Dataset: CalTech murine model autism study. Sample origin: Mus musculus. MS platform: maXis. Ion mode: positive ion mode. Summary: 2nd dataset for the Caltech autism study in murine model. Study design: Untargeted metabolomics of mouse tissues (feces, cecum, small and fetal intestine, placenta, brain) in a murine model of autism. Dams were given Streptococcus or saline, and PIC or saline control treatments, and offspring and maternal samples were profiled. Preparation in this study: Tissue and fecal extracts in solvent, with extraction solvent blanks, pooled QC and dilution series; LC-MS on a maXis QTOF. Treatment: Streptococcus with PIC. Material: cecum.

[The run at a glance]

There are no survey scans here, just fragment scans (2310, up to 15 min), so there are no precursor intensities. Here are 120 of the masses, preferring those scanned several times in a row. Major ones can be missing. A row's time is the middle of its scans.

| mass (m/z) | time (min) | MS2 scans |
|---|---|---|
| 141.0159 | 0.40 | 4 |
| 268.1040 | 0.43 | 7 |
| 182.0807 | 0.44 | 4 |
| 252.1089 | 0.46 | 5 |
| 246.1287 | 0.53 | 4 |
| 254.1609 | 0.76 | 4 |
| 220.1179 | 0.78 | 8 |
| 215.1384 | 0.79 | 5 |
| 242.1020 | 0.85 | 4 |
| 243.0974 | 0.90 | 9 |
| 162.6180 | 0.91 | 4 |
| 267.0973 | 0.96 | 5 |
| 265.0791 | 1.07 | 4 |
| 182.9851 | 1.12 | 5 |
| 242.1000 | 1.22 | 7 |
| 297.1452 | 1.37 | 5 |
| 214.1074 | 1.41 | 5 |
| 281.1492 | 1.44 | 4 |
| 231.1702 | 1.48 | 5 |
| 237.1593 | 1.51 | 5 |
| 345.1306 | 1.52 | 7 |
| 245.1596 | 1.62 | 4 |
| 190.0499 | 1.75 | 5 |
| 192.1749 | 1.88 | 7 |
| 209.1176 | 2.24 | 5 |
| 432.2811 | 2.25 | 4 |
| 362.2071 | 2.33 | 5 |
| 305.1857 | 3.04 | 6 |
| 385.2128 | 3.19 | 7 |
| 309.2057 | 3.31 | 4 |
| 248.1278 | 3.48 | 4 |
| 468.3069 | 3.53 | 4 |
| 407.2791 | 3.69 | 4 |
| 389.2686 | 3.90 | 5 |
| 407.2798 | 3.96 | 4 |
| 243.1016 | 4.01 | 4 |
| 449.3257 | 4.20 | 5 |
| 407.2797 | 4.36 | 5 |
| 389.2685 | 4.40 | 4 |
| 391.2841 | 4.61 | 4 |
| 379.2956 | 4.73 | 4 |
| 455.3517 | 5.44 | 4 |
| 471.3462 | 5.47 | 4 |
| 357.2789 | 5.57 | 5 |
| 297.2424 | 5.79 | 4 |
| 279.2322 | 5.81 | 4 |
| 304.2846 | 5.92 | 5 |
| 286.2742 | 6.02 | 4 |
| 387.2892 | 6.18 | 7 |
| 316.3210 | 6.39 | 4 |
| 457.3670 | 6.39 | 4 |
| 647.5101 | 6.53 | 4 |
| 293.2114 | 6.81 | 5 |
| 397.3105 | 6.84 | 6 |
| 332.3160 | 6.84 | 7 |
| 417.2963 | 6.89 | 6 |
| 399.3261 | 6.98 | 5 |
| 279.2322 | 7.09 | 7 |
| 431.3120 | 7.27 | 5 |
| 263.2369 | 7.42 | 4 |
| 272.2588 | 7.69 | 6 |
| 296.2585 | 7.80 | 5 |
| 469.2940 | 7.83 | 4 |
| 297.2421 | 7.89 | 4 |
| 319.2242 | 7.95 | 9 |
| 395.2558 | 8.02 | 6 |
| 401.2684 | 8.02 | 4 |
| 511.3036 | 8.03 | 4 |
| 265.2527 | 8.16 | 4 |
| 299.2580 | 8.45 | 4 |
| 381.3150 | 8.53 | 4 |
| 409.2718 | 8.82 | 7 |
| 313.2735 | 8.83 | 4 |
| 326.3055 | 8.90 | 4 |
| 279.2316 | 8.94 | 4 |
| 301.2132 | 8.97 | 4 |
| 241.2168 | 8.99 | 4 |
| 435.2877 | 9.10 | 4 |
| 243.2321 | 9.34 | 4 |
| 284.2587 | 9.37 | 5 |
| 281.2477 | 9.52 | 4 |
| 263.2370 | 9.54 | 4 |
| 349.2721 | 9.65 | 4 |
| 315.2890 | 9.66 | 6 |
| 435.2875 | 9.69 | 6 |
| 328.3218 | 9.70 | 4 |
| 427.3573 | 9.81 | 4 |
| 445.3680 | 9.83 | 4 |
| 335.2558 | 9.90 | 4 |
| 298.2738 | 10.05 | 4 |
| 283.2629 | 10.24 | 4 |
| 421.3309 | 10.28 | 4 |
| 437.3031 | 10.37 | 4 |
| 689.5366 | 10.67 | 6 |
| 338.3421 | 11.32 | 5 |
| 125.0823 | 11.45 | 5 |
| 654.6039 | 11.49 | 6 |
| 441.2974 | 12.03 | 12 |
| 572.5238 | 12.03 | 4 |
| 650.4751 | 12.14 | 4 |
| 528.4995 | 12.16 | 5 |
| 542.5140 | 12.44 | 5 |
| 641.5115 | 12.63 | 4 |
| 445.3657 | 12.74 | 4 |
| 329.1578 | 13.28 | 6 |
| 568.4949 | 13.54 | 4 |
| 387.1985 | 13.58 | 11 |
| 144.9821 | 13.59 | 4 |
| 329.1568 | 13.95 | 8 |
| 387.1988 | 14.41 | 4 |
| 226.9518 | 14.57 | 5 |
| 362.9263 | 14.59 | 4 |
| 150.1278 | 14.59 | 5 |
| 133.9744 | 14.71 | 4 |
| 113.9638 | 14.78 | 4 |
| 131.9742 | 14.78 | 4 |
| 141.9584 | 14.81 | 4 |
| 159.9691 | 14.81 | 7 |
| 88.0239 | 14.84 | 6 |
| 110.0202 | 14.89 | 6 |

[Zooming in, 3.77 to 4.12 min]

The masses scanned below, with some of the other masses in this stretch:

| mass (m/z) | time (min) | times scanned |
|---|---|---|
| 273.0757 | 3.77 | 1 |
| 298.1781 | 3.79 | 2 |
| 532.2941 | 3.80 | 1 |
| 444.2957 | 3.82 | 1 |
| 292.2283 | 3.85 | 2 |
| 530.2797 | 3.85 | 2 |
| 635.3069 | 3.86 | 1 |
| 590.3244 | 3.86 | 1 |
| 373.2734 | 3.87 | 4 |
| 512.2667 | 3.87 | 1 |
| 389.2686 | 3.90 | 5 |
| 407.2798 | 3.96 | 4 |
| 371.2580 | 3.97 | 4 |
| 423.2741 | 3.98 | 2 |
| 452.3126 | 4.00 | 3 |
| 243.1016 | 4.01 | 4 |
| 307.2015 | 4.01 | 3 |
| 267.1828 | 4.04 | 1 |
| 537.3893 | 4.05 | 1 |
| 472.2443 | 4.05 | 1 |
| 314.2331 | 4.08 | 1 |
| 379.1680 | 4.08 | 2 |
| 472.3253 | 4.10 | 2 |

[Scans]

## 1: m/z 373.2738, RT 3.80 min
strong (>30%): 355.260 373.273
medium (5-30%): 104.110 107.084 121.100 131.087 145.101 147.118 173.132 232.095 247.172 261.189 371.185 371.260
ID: Tentative composition C24H37O3+. A better scan would help confirm this.

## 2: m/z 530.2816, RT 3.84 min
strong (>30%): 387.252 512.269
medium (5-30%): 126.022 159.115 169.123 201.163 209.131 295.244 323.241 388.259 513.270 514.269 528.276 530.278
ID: Precursor loses H2O to 512.269. Formula: undetermined. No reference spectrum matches.

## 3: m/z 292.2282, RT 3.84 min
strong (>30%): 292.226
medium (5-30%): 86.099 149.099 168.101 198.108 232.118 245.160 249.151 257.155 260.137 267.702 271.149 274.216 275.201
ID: Tentative composition C18H30NO2+.

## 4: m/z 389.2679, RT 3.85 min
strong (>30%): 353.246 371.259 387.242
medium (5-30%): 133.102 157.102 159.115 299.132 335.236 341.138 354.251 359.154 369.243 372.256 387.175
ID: The ion is C24H37O4+. (p = 1.00). Likely class: Steroids and steroid derivatives.
Assigned peaks: m/z 133.102 C10H13+; m/z 157.102 C12H13+; m/z 335.236 C24H31O+ (3 H2O lost); m/z 353.246 C24H33O2+ (2 H2O lost); m/z 371.259 C24H35O3+ (H2O lost)
Chance of each structure: CC(CCC(=O)O)C1CCC2C3C(O)C(O)C4CC(O)CCC4(C)C3CC(O)C12C as [M+H-2H2O]+, p=0.06; 7-Ketodeoxycholic acid, CC(CCC(=O)O)C1CCC2C3C(=O)CC4CC(O)CCC4(C)C3CC(O)C12C as [M+H-H2O]+, p=0.04; 3beta,7alpha,12alpha-Trihydroxychol-5-en-24-oic Acid, CC(CCC(=O)O)C1CCC2C3C(O)C=C4CC(O)CCC4(C)C3CC(O)C12C as [M+H-H2O]+, p=0.03; not listed, p=0.87

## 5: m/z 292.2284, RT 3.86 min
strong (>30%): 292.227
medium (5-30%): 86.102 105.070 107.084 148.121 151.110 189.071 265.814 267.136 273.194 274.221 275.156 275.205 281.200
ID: Tentative composition C18H30NO2+. Some main peaks are unassigned, so the spectrum may be mixed.

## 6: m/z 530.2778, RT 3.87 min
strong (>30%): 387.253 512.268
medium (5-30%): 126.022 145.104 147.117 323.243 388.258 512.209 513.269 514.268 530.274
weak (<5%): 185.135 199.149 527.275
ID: Tentative composition C26H44NO8S+. This ion alone may not settle the call. (p = 0.82).
Assigned peaks: m/z 126.022 C2H8NO3S+; m/z 145.104 C8H17S+; m/z 147.117 C11H15+; m/z 185.135 C11H21S+; m/z 323.243 C16H35O6+; m/z 387.253 C24H35O4+; m/z 512.268 C26H42NO7S+ (H2O lost); m/z 530.274 precursor

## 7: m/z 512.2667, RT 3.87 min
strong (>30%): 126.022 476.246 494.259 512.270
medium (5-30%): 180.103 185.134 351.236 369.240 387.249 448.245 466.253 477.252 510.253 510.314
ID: Likely formula C26H41NO7S ([M+H]+, ion C26H42NO7S+). (p = 0.72).
Assigned peaks: m/z 126.022 C2H8NO3S+; m/z 180.103 C10H14NO2+; m/z 185.134 C14H17+; m/z 369.240 C24H33O3+; m/z 476.246 C26H38NO5S+ (2 H2O lost); m/z 494.259 C26H40NO6S+ (H2O lost); m/z 512.270 precursor

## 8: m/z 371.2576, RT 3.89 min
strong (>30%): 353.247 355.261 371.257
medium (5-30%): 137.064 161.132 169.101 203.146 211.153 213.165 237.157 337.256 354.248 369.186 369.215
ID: The ion is C24H35O3+.

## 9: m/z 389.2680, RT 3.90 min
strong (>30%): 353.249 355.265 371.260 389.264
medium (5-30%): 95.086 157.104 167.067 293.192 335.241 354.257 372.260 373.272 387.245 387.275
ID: Precursor loses 2 H2O to 353.249. Candidate ion formulas, none certain: C24H37O4+, score 0.94. Under C24H37O4+: fragment formulas: 371.260 C24H35O3+, 353.249 C24H33O2+, 293.192 C21H25O+, 95.086 C7H11+. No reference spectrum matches.

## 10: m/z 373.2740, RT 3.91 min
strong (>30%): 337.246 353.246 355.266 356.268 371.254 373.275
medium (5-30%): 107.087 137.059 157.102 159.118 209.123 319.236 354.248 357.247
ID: The ion is C24H37O3+. Possibly formed in the source.

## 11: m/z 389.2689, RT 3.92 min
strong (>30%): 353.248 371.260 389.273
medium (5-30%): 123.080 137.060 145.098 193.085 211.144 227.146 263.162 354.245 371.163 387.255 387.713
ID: Precursor loses H2O to 371.260, 2 H2O to 353.248. Formula: undetermined. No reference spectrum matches.

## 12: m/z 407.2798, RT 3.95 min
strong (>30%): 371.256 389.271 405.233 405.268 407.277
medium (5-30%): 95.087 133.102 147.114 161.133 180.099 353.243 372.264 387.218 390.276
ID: The ion is C24H39O5+.

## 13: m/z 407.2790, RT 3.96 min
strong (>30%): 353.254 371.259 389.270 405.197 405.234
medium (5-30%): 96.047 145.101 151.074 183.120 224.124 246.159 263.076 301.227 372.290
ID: The ion is C24H39O5+. Some main peaks are unassigned, so the spectrum may be mixed.

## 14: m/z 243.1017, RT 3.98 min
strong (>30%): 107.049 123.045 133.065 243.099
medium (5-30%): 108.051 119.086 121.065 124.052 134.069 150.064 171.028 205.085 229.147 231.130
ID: Candidate ion formulas, none certain: C15H15O3+, score 0.91. Under C15H15O3+: peaks explained: 205.085 C12H13O3+, 133.065 C9H9O+, 123.045 C7H7O2+, 121.065 C8H9O+, 119.086 C9H11+, 107.049 C7H7O+. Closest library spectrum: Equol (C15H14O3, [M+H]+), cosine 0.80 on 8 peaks; too weak to name it.

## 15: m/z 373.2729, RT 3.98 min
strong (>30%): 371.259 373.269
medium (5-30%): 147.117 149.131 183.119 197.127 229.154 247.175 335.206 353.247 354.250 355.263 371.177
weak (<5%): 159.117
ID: Tentative composition C24H37O3+. Possibly formed in the source.

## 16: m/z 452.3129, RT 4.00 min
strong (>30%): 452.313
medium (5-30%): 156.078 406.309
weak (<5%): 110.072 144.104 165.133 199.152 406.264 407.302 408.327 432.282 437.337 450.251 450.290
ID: Likely formula C24H41N3O5 ([M+H]+, ion C24H42N3O5+). A better scan would help confirm this. (p = 0.70).
Assigned peaks: m/z 110.072 C5H8N3+; m/z 406.309 C23H40N3O3+ (CH2O2 lost); m/z 452.313 precursor
Chance of each structure for C24H41N3O5 [M+H]+: O=C(O)CCCCCCCCCCCCCCCCC(=O)NC(Cc1cnc[nH]1)C(=O)O (in silico), p=0.13; not listed, p=0.87

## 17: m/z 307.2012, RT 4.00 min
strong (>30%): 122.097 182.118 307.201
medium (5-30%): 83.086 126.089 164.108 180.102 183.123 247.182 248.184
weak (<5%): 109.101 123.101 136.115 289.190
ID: Tentative composition C17H27N2O3+. (p = 0.51).
Assigned peaks: m/z 83.086 C6H11+; m/z 122.097 C8H12N+; m/z 164.108 C10H14NO+; m/z 180.102 C10H14NO2+; m/z 182.118 C10H16NO2+; m/z 247.182 C15H23N2O+ (C2H4O2 lost); m/z 307.201 precursor

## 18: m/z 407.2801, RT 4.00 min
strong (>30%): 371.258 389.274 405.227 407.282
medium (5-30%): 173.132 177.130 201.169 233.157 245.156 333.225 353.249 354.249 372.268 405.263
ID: Likely formula C24H38O5 ([M+H]+, ion C24H39O5+).

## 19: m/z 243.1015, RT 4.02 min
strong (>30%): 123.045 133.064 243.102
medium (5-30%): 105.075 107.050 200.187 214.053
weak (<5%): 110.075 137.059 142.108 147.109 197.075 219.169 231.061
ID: Likely formula C15H14O3 ([M+H]+, ion C15H15O3+). A better scan would help confirm this. (p = 0.86).
Assigned peaks: m/z 107.050 C7H7O+; m/z 123.045 C7H7O2+; m/z 133.064 C9H9O+; m/z 137.059 C8H9O2+; m/z 243.102 precursor
Chance of each structure for C15H14O3 [M+H]+: Equol, Oc1ccc(C2COc3cc(O)ccc3C2)cc1, p=0.39; 3-(3-hydroxyphenyl)-3,4-dihydro-2H-1-benzopyran-7-ol, Oc1cccc(C2COc3cc(O)ccc3C2)c1, p=0.05; not listed, p=0.56

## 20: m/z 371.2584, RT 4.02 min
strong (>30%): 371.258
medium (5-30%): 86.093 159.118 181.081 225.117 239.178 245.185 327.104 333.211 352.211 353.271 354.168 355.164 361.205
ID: Appears at about the same time as scan 18, and together they fit one molecule, C24H38O5, as [M+H]+ there and [M+H-2H2O]+ here. That would make the ion C24H35O3+.

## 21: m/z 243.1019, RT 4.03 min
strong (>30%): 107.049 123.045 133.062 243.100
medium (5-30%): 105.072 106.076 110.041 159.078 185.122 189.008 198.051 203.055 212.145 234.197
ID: The ion is C15H15O3+. A better scan would help confirm this.

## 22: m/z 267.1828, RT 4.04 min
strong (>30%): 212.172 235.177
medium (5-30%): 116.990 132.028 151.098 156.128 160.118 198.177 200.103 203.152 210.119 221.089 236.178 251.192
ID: Formula: undetermined. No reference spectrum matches.

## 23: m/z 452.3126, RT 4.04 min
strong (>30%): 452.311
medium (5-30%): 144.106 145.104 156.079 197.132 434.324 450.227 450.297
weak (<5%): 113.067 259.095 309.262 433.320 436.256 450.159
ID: Tentative composition C24H42N3O5+. A better scan would help confirm this.

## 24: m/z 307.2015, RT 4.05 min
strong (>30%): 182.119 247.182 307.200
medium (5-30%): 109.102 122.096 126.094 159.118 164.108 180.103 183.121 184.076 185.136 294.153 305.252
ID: Tentative composition C17H27N2O3+. (p = 0.63).
Assigned peaks: m/z 109.102 C8H13+; m/z 122.096 C8H12N+; m/z 159.118 C12H15+; m/z 164.108 C10H14NO+; m/z 180.103 C10H14NO2+; m/z 182.119 C10H16NO2+; m/z 247.182 C15H23N2O+ (C2H4O2 lost); m/z 307.200 precursor

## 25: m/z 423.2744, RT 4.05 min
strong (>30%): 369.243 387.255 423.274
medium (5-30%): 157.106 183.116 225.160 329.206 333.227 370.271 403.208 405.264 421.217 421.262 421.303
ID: Precursor loses H2O to 405.264, 2 H2O to 387.255, 3 H2O to 369.243. Candidate ion formulas, none certain: C25H35N4O2+, score 0.48. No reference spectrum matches.

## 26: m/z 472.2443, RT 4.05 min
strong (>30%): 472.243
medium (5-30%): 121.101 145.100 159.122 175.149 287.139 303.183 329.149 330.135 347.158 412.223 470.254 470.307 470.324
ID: Precursor loses C2H4O2 to 412.223. By mass alone: 121.101 C9H13+. Formula: undetermined. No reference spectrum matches.

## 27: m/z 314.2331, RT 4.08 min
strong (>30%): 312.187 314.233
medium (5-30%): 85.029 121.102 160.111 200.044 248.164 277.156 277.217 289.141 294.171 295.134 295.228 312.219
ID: By mass alone: 121.102 C9H13+, 85.029 C4H5O2+. Formula: undetermined. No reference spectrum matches.

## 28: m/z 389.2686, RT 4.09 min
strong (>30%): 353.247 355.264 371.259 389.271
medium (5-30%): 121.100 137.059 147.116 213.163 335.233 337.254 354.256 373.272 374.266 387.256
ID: Comes out with scan 18, and the two masses fit one molecule, C24H38O5, as [M+H]+ there and [M+H-H2O]+ here. So this ion is probably C24H37O4+.
Assigned peaks: m/z 121.100 C9H13+; m/z 137.059 C8H9O2+; m/z 147.116 C11H15+; m/z 213.163 C16H21+; m/z 353.247 C24H33O2+ (2 H2O lost); m/z 371.259 C24H35O3+ (H2O lost); m/z 389.271 precursor

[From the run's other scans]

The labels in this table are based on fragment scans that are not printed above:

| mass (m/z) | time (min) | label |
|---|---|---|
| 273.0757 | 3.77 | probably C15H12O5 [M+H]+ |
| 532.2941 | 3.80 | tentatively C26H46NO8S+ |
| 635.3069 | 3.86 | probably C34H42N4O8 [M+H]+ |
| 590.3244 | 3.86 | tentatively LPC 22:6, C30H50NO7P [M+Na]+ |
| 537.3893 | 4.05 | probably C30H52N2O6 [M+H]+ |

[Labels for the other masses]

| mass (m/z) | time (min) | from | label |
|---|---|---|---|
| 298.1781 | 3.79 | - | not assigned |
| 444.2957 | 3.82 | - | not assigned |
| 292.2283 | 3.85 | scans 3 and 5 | tentatively C18H30NO2+ |
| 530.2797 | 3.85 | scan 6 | tentatively C26H44NO8S+ |
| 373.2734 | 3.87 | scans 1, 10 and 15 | tentatively C24H37O3+ |
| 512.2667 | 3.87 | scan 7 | probably C26H41NO7S [M+H]+ |
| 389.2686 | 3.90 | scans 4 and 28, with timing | probably [M+H-H2O]+ of the molecule that gives 407.2798 (C24H38O5) |
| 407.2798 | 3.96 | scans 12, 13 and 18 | probably C24H38O5 [M+H]+ |
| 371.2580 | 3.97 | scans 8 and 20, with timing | probably [M+H-2H2O]+ of the molecule that gives 407.2798 (C24H38O5) |
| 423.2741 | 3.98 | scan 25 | not assigned |
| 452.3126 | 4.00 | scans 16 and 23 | probably C24H41N3O5 [M+H]+ |
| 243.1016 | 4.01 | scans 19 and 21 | probably C15H14O3 [M+H]+ |
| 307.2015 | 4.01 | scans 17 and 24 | tentatively C17H27N2O3+ |
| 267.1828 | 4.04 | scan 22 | not assigned |
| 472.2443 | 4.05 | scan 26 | not assigned |
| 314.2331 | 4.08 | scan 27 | not assigned |
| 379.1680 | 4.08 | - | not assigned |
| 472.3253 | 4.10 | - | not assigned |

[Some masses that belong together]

- At 3.96 min, 3 masses probably come from one molecule, C24H38O5: 407.2798 [M+H]+, 389.2686 [M+H-H2O]+ and 371.2580 [M+H-2H2O]+.